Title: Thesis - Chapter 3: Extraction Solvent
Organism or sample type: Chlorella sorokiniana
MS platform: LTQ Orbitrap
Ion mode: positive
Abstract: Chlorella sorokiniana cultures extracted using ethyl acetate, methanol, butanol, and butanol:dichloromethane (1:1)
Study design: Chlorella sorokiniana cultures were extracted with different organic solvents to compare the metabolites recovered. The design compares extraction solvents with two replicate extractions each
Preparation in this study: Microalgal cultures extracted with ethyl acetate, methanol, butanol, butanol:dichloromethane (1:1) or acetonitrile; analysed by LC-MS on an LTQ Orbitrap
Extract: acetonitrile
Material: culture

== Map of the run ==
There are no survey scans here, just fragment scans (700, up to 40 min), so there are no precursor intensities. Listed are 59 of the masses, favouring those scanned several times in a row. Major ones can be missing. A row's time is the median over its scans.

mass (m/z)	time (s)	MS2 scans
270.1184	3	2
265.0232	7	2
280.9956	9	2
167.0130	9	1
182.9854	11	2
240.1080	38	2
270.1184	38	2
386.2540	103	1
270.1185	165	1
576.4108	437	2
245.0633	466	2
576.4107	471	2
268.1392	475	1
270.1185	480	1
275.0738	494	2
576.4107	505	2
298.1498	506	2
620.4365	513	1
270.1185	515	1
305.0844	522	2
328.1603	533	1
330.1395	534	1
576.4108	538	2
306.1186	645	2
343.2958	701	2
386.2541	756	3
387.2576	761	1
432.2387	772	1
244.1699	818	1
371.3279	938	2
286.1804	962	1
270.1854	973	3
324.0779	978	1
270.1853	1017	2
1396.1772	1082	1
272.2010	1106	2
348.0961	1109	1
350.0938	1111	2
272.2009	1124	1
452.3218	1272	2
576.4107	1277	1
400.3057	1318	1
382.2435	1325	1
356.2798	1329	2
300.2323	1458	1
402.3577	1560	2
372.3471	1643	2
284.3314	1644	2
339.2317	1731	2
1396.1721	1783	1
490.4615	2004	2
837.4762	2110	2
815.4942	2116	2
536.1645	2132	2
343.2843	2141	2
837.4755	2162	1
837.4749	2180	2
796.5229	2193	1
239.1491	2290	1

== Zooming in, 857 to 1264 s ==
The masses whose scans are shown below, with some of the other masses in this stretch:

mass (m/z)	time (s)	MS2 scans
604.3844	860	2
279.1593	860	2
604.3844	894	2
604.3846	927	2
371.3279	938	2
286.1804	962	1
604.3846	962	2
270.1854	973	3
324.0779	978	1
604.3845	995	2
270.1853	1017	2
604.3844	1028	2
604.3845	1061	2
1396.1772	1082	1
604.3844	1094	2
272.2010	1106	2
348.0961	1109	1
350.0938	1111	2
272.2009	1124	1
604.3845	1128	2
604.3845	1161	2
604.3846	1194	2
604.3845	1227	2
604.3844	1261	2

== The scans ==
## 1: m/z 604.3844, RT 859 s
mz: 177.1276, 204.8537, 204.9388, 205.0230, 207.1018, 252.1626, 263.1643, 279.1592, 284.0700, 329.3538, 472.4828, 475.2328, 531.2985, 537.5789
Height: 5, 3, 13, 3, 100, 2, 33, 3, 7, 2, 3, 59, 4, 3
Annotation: Likely Cc1cc(CCC(=O)OCCOCCOCCOC(=O)CCc2cc(C)c(O)c(C(C)(C)C)c2)cc(C(C)(C)C)c1O (C34H50O8, [M+NH4]+). Likely class: Benzene and substituted derivatives.
Peaks:
177.1276 C12H17O+ from *Cc1cc(C)c(O)c(C(C)(C)C)c1
207.1018 C12H15O3+
263.1643 C16H23O3+ from *CCOC(=O)CCc1cc(C)c(O)c(C(C)(C)C)c1
475.2328 C26H35O8+
Ranked candidates for C34H50O8 [M+NH4]+:
Cc1cc(CCC(=O)OCCOCCOCCOC(=O)CCc2cc(C)c(O)c(C(C)(C)C)c2)cc(C(C)(C)C)c1O, p=0.80
not listed, p=0.20

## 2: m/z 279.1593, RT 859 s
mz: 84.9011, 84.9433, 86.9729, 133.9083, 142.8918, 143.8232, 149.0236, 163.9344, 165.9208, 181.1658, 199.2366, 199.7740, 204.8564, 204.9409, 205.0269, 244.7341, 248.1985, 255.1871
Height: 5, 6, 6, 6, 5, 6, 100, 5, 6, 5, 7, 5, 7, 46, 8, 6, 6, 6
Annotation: Ion formula probably C16H23O4+. Likely class: Benzene and substituted derivatives. This scan alone may not settle the call.
Peaks:
149.0236 C8H5O3+

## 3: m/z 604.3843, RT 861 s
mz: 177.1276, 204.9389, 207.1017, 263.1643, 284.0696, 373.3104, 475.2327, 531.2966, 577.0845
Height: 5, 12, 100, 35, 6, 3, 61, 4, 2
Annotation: Likely Cc1cc(CCC(=O)OCCOCCOCCOC(=O)CCc2cc(C)c(O)c(C(C)(C)C)c2)cc(C(C)(C)C)c1O (C34H50O8, [M+NH4]+). Likely class: Benzene and substituted derivatives.
Peaks:
177.1276 C12H17O+ from *Cc1cc(C)c(O)c(C(C)(C)C)c1
207.1017 C12H15O3+
263.1643 C16H23O3+ from *CCOC(=O)CCc1cc(C)c(O)c(C(C)(C)C)c1
475.2327 C26H35O8+
531.2966 C30H43O8+ (C4H11N lost)
Ranked candidates for C34H50O8 [M+NH4]+:
Cc1cc(CCC(=O)OCCOCCOCCOC(=O)CCc2cc(C)c(O)c(C(C)(C)C)c2)cc(C(C)(C)C)c1O, p=0.80
not listed, p=0.20

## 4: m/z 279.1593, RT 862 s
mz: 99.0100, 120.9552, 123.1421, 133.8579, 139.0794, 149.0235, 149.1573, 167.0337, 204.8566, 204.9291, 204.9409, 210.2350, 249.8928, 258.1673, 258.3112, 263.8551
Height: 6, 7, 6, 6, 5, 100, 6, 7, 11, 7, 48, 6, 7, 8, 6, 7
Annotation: Ion formula probably C16H23O4+. Likely class: Benzene and substituted derivatives. This scan alone may not settle the call.
Peaks:
149.0235 C8H5O3+
167.0337 C8H7O4+

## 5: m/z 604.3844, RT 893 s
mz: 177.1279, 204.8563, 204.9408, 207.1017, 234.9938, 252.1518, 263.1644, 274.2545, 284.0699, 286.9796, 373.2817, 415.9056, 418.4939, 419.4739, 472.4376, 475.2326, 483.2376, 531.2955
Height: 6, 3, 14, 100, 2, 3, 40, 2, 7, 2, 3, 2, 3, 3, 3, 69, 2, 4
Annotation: Likely Cc1cc(CCC(=O)OCCOCCOCCOC(=O)CCc2cc(C)c(O)c(C(C)(C)C)c2)cc(C(C)(C)C)c1O (C34H50O8, [M+NH4]+). Likely class: Benzene and substituted derivatives.
Peaks:
177.1279 C12H17O+ from *Cc1cc(C)c(O)c(C(C)(C)C)c1
207.1017 C12H15O3+
263.1644 C16H23O3+ from *CCOC(=O)CCc1cc(C)c(O)c(C(C)(C)C)c1
475.2326 C26H35O8+
531.2955 C30H43O8+ (C4H11N lost)
Ranked candidates for C34H50O8 [M+NH4]+:
Cc1cc(CCC(=O)OCCOCCOCCOC(=O)CCc2cc(C)c(O)c(C(C)(C)C)c2)cc(C(C)(C)C)c1O, p=0.80
not listed, p=0.20

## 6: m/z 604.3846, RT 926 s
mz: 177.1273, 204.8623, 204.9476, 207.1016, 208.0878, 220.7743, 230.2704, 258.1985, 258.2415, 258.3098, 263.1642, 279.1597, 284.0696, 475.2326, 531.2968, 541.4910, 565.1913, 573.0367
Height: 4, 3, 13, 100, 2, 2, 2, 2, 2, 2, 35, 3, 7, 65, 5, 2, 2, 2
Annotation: Likely Cc1cc(CCC(=O)OCCOCCOCCOC(=O)CCc2cc(C)c(O)c(C(C)(C)C)c2)cc(C(C)(C)C)c1O (C34H50O8, [M+NH4]+). Likely class: Benzene and substituted derivatives.
Peaks:
177.1273 C12H17O+ from *Cc1cc(C)c(O)c(C(C)(C)C)c1
207.1016 C12H15O3+
263.1642 C16H23O3+ from *CCOC(=O)CCc1cc(C)c(O)c(C(C)(C)C)c1
475.2326 C26H35O8+
531.2968 C30H43O8+ (C4H11N lost)
Ranked candidates for C34H50O8 [M+NH4]+:
Cc1cc(CCC(=O)OCCOCCOCCOC(=O)CCc2cc(C)c(O)c(C(C)(C)C)c2)cc(C(C)(C)C)c1O, p=0.80
not listed, p=0.20

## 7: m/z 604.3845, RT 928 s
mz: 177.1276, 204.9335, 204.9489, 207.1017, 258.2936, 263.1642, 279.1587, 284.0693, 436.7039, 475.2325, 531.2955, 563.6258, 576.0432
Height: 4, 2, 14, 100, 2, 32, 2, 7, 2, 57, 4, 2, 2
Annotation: Likely Cc1cc(CCC(=O)OCCOCCOCCOC(=O)CCc2cc(C)c(O)c(C(C)(C)C)c2)cc(C(C)(C)C)c1O (C34H50O8, [M+NH4]+). Likely class: Benzene and substituted derivatives.
Peaks:
177.1276 C12H17O+ from *Cc1cc(C)c(O)c(C(C)(C)C)c1
207.1017 C12H15O3+
263.1642 C16H23O3+ from *CCOC(=O)CCc1cc(C)c(O)c(C(C)(C)C)c1
475.2325 C26H35O8+
Ranked candidates for C34H50O8 [M+NH4]+:
Cc1cc(CCC(=O)OCCOCCOCCOC(=O)CCc2cc(C)c(O)c(C(C)(C)C)c2)cc(C(C)(C)C)c1O, p=0.81
not listed, p=0.19

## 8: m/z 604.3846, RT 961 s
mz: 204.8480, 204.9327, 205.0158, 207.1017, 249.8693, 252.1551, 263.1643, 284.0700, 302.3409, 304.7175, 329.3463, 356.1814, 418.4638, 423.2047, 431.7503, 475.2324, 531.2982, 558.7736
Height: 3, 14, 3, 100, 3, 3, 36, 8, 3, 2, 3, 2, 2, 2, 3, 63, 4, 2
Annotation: Likely Cc1cc(CCC(=O)OCCOCCOCCOC(=O)CCc2cc(C)c(O)c(C(C)(C)C)c2)cc(C(C)(C)C)c1O (C34H50O8, [M+NH4]+). Likely class: Benzene and substituted derivatives.
Peaks:
207.1017 C12H15O3+
263.1643 C16H23O3+ from *CCOC(=O)CCc1cc(C)c(O)c(C(C)(C)C)c1
475.2324 C26H35O8+
Ranked candidates for C34H50O8 [M+NH4]+:
Cc1cc(CCC(=O)OCCOCCOCCOC(=O)CCc2cc(C)c(O)c(C(C)(C)C)c2)cc(C(C)(C)C)c1O, p=0.80
not listed, p=0.20

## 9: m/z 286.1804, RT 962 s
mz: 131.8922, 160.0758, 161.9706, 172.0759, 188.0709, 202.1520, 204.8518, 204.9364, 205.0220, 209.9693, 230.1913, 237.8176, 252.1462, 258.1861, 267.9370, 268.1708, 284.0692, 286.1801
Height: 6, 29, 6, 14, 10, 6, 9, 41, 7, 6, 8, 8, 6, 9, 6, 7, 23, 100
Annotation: Mass differences fit H2O to 268.1708, CO to 258.1861.

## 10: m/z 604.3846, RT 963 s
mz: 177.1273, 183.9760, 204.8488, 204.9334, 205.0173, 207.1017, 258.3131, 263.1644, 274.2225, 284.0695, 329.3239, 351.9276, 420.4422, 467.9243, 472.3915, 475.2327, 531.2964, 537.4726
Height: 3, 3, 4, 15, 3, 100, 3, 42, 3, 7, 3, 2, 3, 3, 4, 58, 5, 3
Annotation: Likely Cc1cc(CCC(=O)OCCOCCOCCOC(=O)CCc2cc(C)c(O)c(C(C)(C)C)c2)cc(C(C)(C)C)c1O (C34H50O8, [M+NH4]+). Likely class: Benzene and substituted derivatives.
Peaks:
207.1017 C12H15O3+
263.1644 C16H23O3+ from *CCOC(=O)CCc1cc(C)c(O)c(C(C)(C)C)c1
475.2327 C26H35O8+
531.2964 C30H43O8+ (C4H11N lost)
Ranked candidates for C34H50O8 [M+NH4]+:
Cc1cc(CCC(=O)OCCOCCOCCOC(=O)CCc2cc(C)c(O)c(C(C)(C)C)c2)cc(C(C)(C)C)c1O, p=0.79
not listed, p=0.21

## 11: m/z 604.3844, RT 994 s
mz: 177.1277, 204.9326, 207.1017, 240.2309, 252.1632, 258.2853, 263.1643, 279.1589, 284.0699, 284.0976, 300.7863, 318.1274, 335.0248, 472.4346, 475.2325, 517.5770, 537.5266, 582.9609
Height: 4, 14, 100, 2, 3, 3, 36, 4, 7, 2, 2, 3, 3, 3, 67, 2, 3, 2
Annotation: Likely Cc1cc(CCC(=O)OCCOCCOCCOC(=O)CCc2cc(C)c(O)c(C(C)(C)C)c2)cc(C(C)(C)C)c1O (C34H50O8, [M+NH4]+). Likely class: Benzene and substituted derivatives.
Peaks:
177.1277 C12H17O+ from *Cc1cc(C)c(O)c(C(C)(C)C)c1
207.1017 C12H15O3+
263.1643 C16H23O3+ from *CCOC(=O)CCc1cc(C)c(O)c(C(C)(C)C)c1
279.1589 C16H23O4+ from *OCCOC(=O)CCc1cc(C)c(O)c(C(C)(C)C)c1
475.2325 C26H35O8+
Ranked candidates for C34H50O8 [M+NH4]+:
Cc1cc(CCC(=O)OCCOCCOCCOC(=O)CCc2cc(C)c(O)c(C(C)(C)C)c2)cc(C(C)(C)C)c1O, p=0.80
not listed, p=0.20

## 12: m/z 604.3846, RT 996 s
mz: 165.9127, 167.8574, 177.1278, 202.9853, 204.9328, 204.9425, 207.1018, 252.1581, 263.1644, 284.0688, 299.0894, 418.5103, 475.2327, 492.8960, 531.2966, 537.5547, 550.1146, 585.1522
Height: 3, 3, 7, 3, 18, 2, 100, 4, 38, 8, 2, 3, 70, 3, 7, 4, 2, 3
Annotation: Likely Cc1cc(CCC(=O)OCCOCCOCCOC(=O)CCc2cc(C)c(O)c(C(C)(C)C)c2)cc(C(C)(C)C)c1O (C34H50O8, [M+NH4]+). Likely class: Benzene and substituted derivatives.
Peaks:
177.1278 C12H17O+ from *Cc1cc(C)c(O)c(C(C)(C)C)c1
207.1018 C12H15O3+
263.1644 C16H23O3+ from *CCOC(=O)CCc1cc(C)c(O)c(C(C)(C)C)c1
475.2327 C26H35O8+
531.2966 C30H43O8+ (C4H11N lost)
Ranked candidates for C34H50O8 [M+NH4]+:
Cc1cc(CCC(=O)OCCOCCOCCOC(=O)CCc2cc(C)c(O)c(C(C)(C)C)c2)cc(C(C)(C)C)c1O, p=0.79
not listed, p=0.21

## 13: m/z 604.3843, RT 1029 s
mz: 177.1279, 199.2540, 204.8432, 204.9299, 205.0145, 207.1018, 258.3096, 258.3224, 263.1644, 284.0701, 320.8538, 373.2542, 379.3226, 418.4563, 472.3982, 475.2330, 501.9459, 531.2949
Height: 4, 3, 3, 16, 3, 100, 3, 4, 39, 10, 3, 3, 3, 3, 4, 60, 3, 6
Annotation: Likely Cc1cc(CCC(=O)OCCOCCOCCOC(=O)CCc2cc(C)c(O)c(C(C)(C)C)c2)cc(C(C)(C)C)c1O (C34H50O8, [M+NH4]+). Likely class: Benzene and substituted derivatives.
Peaks:
207.1018 C12H15O3+
263.1644 C16H23O3+ from *CCOC(=O)CCc1cc(C)c(O)c(C(C)(C)C)c1
475.2330 C26H35O8+
531.2949 C30H43O8+ (C4H11N lost)
Ranked candidates for C34H50O8 [M+NH4]+:
Cc1cc(CCC(=O)OCCOCCOCCOC(=O)CCc2cc(C)c(O)c(C(C)(C)C)c2)cc(C(C)(C)C)c1O, p=0.80
not listed, p=0.20

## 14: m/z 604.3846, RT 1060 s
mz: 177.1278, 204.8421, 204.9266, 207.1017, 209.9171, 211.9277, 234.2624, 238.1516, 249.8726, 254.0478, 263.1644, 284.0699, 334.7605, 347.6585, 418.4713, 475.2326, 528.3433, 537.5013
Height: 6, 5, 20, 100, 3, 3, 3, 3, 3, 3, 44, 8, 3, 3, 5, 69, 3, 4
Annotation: Likely Cc1cc(CCC(=O)OCCOCCOCCOC(=O)CCc2cc(C)c(O)c(C(C)(C)C)c2)cc(C(C)(C)C)c1O (C34H50O8, [M+NH4]+). Likely class: Benzene and substituted derivatives.
Peaks:
177.1278 C12H17O+ from *Cc1cc(C)c(O)c(C(C)(C)C)c1
207.1017 C12H15O3+
263.1644 C16H23O3+ from *CCOC(=O)CCc1cc(C)c(O)c(C(C)(C)C)c1
475.2326 C26H35O8+
Ranked candidates for C34H50O8 [M+NH4]+:
Cc1cc(CCC(=O)OCCOCCOCCOC(=O)CCc2cc(C)c(O)c(C(C)(C)C)c2)cc(C(C)(C)C)c1O, p=0.80
not listed, p=0.20

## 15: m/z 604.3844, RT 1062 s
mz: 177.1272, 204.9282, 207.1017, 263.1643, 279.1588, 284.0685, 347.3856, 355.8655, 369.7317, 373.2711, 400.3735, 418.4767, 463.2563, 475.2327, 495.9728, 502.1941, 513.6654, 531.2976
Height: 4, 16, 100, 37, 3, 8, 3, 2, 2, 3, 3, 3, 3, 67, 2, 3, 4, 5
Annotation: Likely Cc1cc(CCC(=O)OCCOCCOCCOC(=O)CCc2cc(C)c(O)c(C(C)(C)C)c2)cc(C(C)(C)C)c1O (C34H50O8, [M+NH4]+). Likely class: Benzene and substituted derivatives.
Peaks:
207.1017 C12H15O3+
263.1643 C16H23O3+ from *CCOC(=O)CCc1cc(C)c(O)c(C(C)(C)C)c1
475.2327 C26H35O8+
Ranked candidates for C34H50O8 [M+NH4]+:
Cc1cc(CCC(=O)OCCOCCOCCOC(=O)CCc2cc(C)c(O)c(C(C)(C)C)c2)cc(C(C)(C)C)c1O, p=0.81
not listed, p=0.19

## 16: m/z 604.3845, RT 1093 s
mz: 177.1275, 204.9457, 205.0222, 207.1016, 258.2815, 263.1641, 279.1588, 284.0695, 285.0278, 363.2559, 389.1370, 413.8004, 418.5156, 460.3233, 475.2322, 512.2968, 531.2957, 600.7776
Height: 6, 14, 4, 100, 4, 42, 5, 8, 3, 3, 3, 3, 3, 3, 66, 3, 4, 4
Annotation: Likely Cc1cc(CCC(=O)OCCOCCOCCOC(=O)CCc2cc(C)c(O)c(C(C)(C)C)c2)cc(C(C)(C)C)c1O (C34H50O8, [M+NH4]+). Likely class: Benzene and substituted derivatives.
Peaks:
177.1275 C12H17O+ from *Cc1cc(C)c(O)c(C(C)(C)C)c1
207.1016 C12H15O3+
263.1641 C16H23O3+ from *CCOC(=O)CCc1cc(C)c(O)c(C(C)(C)C)c1
279.1588 C16H23O4+ from *OCCOC(=O)CCc1cc(C)c(O)c(C(C)(C)C)c1
475.2322 C26H35O8+
531.2957 C30H43O8+ (C4H11N lost)
Ranked candidates for C34H50O8 [M+NH4]+:
Cc1cc(CCC(=O)OCCOCCOCCOC(=O)CCc2cc(C)c(O)c(C(C)(C)C)c2)cc(C(C)(C)C)c1O, p=0.79
not listed, p=0.21

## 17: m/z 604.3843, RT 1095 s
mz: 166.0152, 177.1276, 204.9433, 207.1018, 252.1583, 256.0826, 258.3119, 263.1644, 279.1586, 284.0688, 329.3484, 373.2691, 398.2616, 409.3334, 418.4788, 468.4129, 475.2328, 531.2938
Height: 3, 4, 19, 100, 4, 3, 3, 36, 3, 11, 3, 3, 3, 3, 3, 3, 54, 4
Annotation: Likely Cc1cc(CCC(=O)OCCOCCOCCOC(=O)CCc2cc(C)c(O)c(C(C)(C)C)c2)cc(C(C)(C)C)c1O (C34H50O8, [M+NH4]+). Likely class: Benzene and substituted derivatives.
Peaks:
207.1018 C12H15O3+
263.1644 C16H23O3+ from *CCOC(=O)CCc1cc(C)c(O)c(C(C)(C)C)c1
475.2328 C26H35O8+
Ranked candidates for C34H50O8 [M+NH4]+:
Cc1cc(CCC(=O)OCCOCCOCCOC(=O)CCc2cc(C)c(O)c(C(C)(C)C)c2)cc(C(C)(C)C)c1O, p=0.78
not listed, p=0.22

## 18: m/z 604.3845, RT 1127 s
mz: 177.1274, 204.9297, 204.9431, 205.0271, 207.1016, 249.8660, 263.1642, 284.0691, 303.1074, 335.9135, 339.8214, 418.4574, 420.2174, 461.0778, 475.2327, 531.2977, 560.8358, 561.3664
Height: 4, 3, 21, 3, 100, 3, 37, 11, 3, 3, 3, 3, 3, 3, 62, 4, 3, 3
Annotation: Likely Cc1cc(CCC(=O)OCCOCCOCCOC(=O)CCc2cc(C)c(O)c(C(C)(C)C)c2)cc(C(C)(C)C)c1O (C34H50O8, [M+NH4]+). Likely class: Benzene and substituted derivatives.
Peaks:
177.1274 C12H17O+ from *Cc1cc(C)c(O)c(C(C)(C)C)c1
207.1016 C12H15O3+
263.1642 C16H23O3+ from *CCOC(=O)CCc1cc(C)c(O)c(C(C)(C)C)c1
475.2327 C26H35O8+
Ranked candidates for C34H50O8 [M+NH4]+:
Cc1cc(CCC(=O)OCCOCCOCCOC(=O)CCc2cc(C)c(O)c(C(C)(C)C)c2)cc(C(C)(C)C)c1O, p=0.80
not listed, p=0.20

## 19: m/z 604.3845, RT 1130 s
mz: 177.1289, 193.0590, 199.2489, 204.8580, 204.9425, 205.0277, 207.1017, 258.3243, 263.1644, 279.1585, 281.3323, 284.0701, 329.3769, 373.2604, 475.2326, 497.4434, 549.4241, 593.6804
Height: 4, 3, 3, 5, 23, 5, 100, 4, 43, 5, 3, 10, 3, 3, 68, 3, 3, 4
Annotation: Likely Cc1cc(CCC(=O)OCCOCCOCCOC(=O)CCc2cc(C)c(O)c(C(C)(C)C)c2)cc(C(C)(C)C)c1O (C34H50O8, [M+NH4]+). Likely class: Benzene and substituted derivatives.
Peaks:
207.1017 C12H15O3+
263.1644 C16H23O3+ from *CCOC(=O)CCc1cc(C)c(O)c(C(C)(C)C)c1
279.1585 C16H23O4+ from *OCCOC(=O)CCc1cc(C)c(O)c(C(C)(C)C)c1
475.2326 C26H35O8+
Ranked candidates for C34H50O8 [M+NH4]+:
Cc1cc(CCC(=O)OCCOCCOCCOC(=O)CCc2cc(C)c(O)c(C(C)(C)C)c2)cc(C(C)(C)C)c1O, p=0.78
not listed, p=0.22

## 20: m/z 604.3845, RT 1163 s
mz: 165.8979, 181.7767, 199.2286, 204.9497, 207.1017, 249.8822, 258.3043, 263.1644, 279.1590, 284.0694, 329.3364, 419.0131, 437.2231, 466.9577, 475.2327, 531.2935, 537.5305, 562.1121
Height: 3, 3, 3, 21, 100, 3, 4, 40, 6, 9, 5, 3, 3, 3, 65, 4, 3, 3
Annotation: Likely Cc1cc(CCC(=O)OCCOCCOCCOC(=O)CCc2cc(C)c(O)c(C(C)(C)C)c2)cc(C(C)(C)C)c1O (C34H50O8, [M+NH4]+). Likely class: Benzene and substituted derivatives.
Peaks:
207.1017 C12H15O3+
263.1644 C16H23O3+ from *CCOC(=O)CCc1cc(C)c(O)c(C(C)(C)C)c1
279.1590 C16H23O4+ from *OCCOC(=O)CCc1cc(C)c(O)c(C(C)(C)C)c1
475.2327 C26H35O8+
Ranked candidates for C34H50O8 [M+NH4]+:
Cc1cc(CCC(=O)OCCOCCOCCOC(=O)CCc2cc(C)c(O)c(C(C)(C)C)c2)cc(C(C)(C)C)c1O, p=0.79
not listed, p=0.21

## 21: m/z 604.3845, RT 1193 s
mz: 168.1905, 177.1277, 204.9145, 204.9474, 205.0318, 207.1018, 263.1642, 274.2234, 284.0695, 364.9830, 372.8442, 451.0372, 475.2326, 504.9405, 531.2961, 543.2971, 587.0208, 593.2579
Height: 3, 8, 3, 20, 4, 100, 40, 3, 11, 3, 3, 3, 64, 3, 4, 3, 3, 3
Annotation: Likely Cc1cc(CCC(=O)OCCOCCOCCOC(=O)CCc2cc(C)c(O)c(C(C)(C)C)c2)cc(C(C)(C)C)c1O (C34H50O8, [M+NH4]+). Likely class: Benzene and substituted derivatives.
Peaks:
177.1277 C12H17O+ from *Cc1cc(C)c(O)c(C(C)(C)C)c1
207.1018 C12H15O3+
263.1642 C16H23O3+ from *CCOC(=O)CCc1cc(C)c(O)c(C(C)(C)C)c1
475.2326 C26H35O8+
531.2961 C30H43O8+ (C4H11N lost)
Ranked candidates for C34H50O8 [M+NH4]+:
Cc1cc(CCC(=O)OCCOCCOCCOC(=O)CCc2cc(C)c(O)c(C(C)(C)C)c2)cc(C(C)(C)C)c1O, p=0.80
not listed, p=0.20

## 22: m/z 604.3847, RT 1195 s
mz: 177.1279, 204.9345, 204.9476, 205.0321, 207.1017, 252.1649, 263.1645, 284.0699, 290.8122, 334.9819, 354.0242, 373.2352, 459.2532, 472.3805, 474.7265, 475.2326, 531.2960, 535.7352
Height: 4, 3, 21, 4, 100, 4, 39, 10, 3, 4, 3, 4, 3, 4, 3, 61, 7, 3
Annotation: Likely Cc1cc(CCC(=O)OCCOCCOCCOC(=O)CCc2cc(C)c(O)c(C(C)(C)C)c2)cc(C(C)(C)C)c1O (C34H50O8, [M+NH4]+). Likely class: Benzene and substituted derivatives.
Peaks:
177.1279 C12H17O+ from *Cc1cc(C)c(O)c(C(C)(C)C)c1
207.1017 C12H15O3+
263.1645 C16H23O3+ from *CCOC(=O)CCc1cc(C)c(O)c(C(C)(C)C)c1
475.2326 C26H35O8+
531.2960 C30H43O8+ (C4H11N lost)
Ranked candidates for C34H50O8 [M+NH4]+:
Cc1cc(CCC(=O)OCCOCCOCCOC(=O)CCc2cc(C)c(O)c(C(C)(C)C)c2)cc(C(C)(C)C)c1O, p=0.79
not listed, p=0.21

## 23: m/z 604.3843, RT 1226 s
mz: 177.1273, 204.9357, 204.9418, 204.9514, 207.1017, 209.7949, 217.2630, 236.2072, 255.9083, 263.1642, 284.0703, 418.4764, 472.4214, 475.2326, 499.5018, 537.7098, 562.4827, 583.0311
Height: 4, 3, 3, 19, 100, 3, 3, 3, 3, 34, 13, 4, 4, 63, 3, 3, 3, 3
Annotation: Likely Cc1cc(CCC(=O)OCCOCCOCCOC(=O)CCc2cc(C)c(O)c(C(C)(C)C)c2)cc(C(C)(C)C)c1O (C34H50O8, [M+NH4]+). Likely class: Benzene and substituted derivatives.
Peaks:
207.1017 C12H15O3+
263.1642 C16H23O3+ from *CCOC(=O)CCc1cc(C)c(O)c(C(C)(C)C)c1
475.2326 C26H35O8+
Ranked candidates for C34H50O8 [M+NH4]+:
Cc1cc(CCC(=O)OCCOCCOCCOC(=O)CCc2cc(C)c(O)c(C(C)(C)C)c2)cc(C(C)(C)C)c1O, p=0.80
not listed, p=0.20

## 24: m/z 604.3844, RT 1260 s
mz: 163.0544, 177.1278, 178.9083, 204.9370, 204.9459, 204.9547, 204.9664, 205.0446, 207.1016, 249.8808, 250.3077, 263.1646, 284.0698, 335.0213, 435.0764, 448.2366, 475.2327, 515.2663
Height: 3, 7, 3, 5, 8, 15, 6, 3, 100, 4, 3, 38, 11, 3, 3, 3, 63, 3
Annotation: Likely Cc1cc(CCC(=O)OCCOCCOCCOC(=O)CCc2cc(C)c(O)c(C(C)(C)C)c2)cc(C(C)(C)C)c1O (C34H50O8, [M+NH4]+). Likely class: Benzene and substituted derivatives.
Peaks:
177.1278 C12H17O+ from *Cc1cc(C)c(O)c(C(C)(C)C)c1
207.1016 C12H15O3+
263.1646 C16H23O3+ from *CCOC(=O)CCc1cc(C)c(O)c(C(C)(C)C)c1
475.2327 C26H35O8+
Ranked candidates for C34H50O8 [M+NH4]+:
Cc1cc(CCC(=O)OCCOCCOCCOC(=O)CCc2cc(C)c(O)c(C(C)(C)C)c2)cc(C(C)(C)C)c1O, p=0.78
not listed, p=0.22

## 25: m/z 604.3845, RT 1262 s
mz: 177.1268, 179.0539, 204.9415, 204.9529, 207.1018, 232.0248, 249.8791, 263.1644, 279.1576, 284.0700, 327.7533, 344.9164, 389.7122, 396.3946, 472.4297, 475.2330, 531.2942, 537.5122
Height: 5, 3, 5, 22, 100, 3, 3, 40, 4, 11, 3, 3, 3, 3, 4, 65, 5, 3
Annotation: Likely Cc1cc(CCC(=O)OCCOCCOCCOC(=O)CCc2cc(C)c(O)c(C(C)(C)C)c2)cc(C(C)(C)C)c1O (C34H50O8, [M+NH4]+). Likely class: Benzene and substituted derivatives.
Peaks:
177.1268 C12H17O+ from *Cc1cc(C)c(O)c(C(C)(C)C)c1
207.1018 C12H15O3+
263.1644 C16H23O3+ from *CCOC(=O)CCc1cc(C)c(O)c(C(C)(C)C)c1
475.2330 C26H35O8+
531.2942 C30H43O8+ (C4H11N lost)
Ranked candidates for C34H50O8 [M+NH4]+:
Cc1cc(CCC(=O)OCCOCCOCCOC(=O)CCc2cc(C)c(O)c(C(C)(C)C)c2)cc(C(C)(C)C)c1O, p=0.79
not listed, p=0.21

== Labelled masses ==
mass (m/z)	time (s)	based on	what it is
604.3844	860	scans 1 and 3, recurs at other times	likely Cc1cc(CCC(=O)OCCOCCOCCOC(=O)CCc2cc(C)c(O)c(C(C)(C)C)c2)cc(C(C)(C)C)c1O, C34H50O8 [M+NH4]+, usually a lab contaminant (perhaps background, or a peak's tail)
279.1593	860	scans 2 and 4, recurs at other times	tentatively C16H23O4+ (perhaps background, or a peak's tail)
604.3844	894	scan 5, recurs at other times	likely Cc1cc(CCC(=O)OCCOCCOCCOC(=O)CCc2cc(C)c(O)c(C(C)(C)C)c2)cc(C(C)(C)C)c1O, C34H50O8 [M+NH4]+, usually a lab contaminant (perhaps background, or a peak's tail)
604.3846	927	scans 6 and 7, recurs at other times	likely Cc1cc(CCC(=O)OCCOCCOCCOC(=O)CCc2cc(C)c(O)c(C(C)(C)C)c2)cc(C(C)(C)C)c1O, C34H50O8 [M+NH4]+, usually a lab contaminant (perhaps background, or a peak's tail)
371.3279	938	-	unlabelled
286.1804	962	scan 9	unlabelled
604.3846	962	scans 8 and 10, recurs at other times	likely Cc1cc(CCC(=O)OCCOCCOCCOC(=O)CCc2cc(C)c(O)c(C(C)(C)C)c2)cc(C(C)(C)C)c1O, C34H50O8 [M+NH4]+, usually a lab contaminant (perhaps background, or a peak's tail)
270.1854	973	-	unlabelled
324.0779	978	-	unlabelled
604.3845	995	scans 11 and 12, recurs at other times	likely Cc1cc(CCC(=O)OCCOCCOCCOC(=O)CCc2cc(C)c(O)c(C(C)(C)C)c2)cc(C(C)(C)C)c1O, C34H50O8 [M+NH4]+, usually a lab contaminant (perhaps background, or a peak's tail)
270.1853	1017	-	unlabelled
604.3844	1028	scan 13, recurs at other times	likely Cc1cc(CCC(=O)OCCOCCOCCOC(=O)CCc2cc(C)c(O)c(C(C)(C)C)c2)cc(C(C)(C)C)c1O, C34H50O8 [M+NH4]+, usually a lab contaminant (perhaps background, or a peak's tail)
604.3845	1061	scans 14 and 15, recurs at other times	likely Cc1cc(CCC(=O)OCCOCCOCCOC(=O)CCc2cc(C)c(O)c(C(C)(C)C)c2)cc(C(C)(C)C)c1O, C34H50O8 [M+NH4]+, usually a lab contaminant (perhaps background, or a peak's tail)
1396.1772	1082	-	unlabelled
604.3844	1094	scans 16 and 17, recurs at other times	likely Cc1cc(CCC(=O)OCCOCCOCCOC(=O)CCc2cc(C)c(O)c(C(C)(C)C)c2)cc(C(C)(C)C)c1O, C34H50O8 [M+NH4]+, usually a lab contaminant (perhaps background, or a peak's tail)
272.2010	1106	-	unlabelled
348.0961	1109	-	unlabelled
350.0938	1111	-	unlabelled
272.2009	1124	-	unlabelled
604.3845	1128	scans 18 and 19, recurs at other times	likely Cc1cc(CCC(=O)OCCOCCOCCOC(=O)CCc2cc(C)c(O)c(C(C)(C)C)c2)cc(C(C)(C)C)c1O, C34H50O8 [M+NH4]+, usually a lab contaminant (perhaps background, or a peak's tail)
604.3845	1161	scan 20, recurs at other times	likely Cc1cc(CCC(=O)OCCOCCOCCOC(=O)CCc2cc(C)c(O)c(C(C)(C)C)c2)cc(C(C)(C)C)c1O, C34H50O8 [M+NH4]+, usually a lab contaminant (perhaps background, or a peak's tail)
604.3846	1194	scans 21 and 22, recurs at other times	likely Cc1cc(CCC(=O)OCCOCCOCCOC(=O)CCc2cc(C)c(O)c(C(C)(C)C)c2)cc(C(C)(C)C)c1O, C34H50O8 [M+NH4]+, usually a lab contaminant (perhaps background, or a peak's tail)
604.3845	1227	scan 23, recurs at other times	likely Cc1cc(CCC(=O)OCCOCCOCCOC(=O)CCc2cc(C)c(O)c(C(C)(C)C)c2)cc(C(C)(C)C)c1O, C34H50O8 [M+NH4]+, usually a lab contaminant (perhaps background, or a peak's tail)
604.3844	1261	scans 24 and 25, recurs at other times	likely Cc1cc(CCC(=O)OCCOCCOCCOC(=O)CCc2cc(C)c(O)c(C(C)(C)C)c2)cc(C(C)(C)C)c1O, C34H50O8 [M+NH4]+, usually a lab contaminant (perhaps background, or a peak's tail)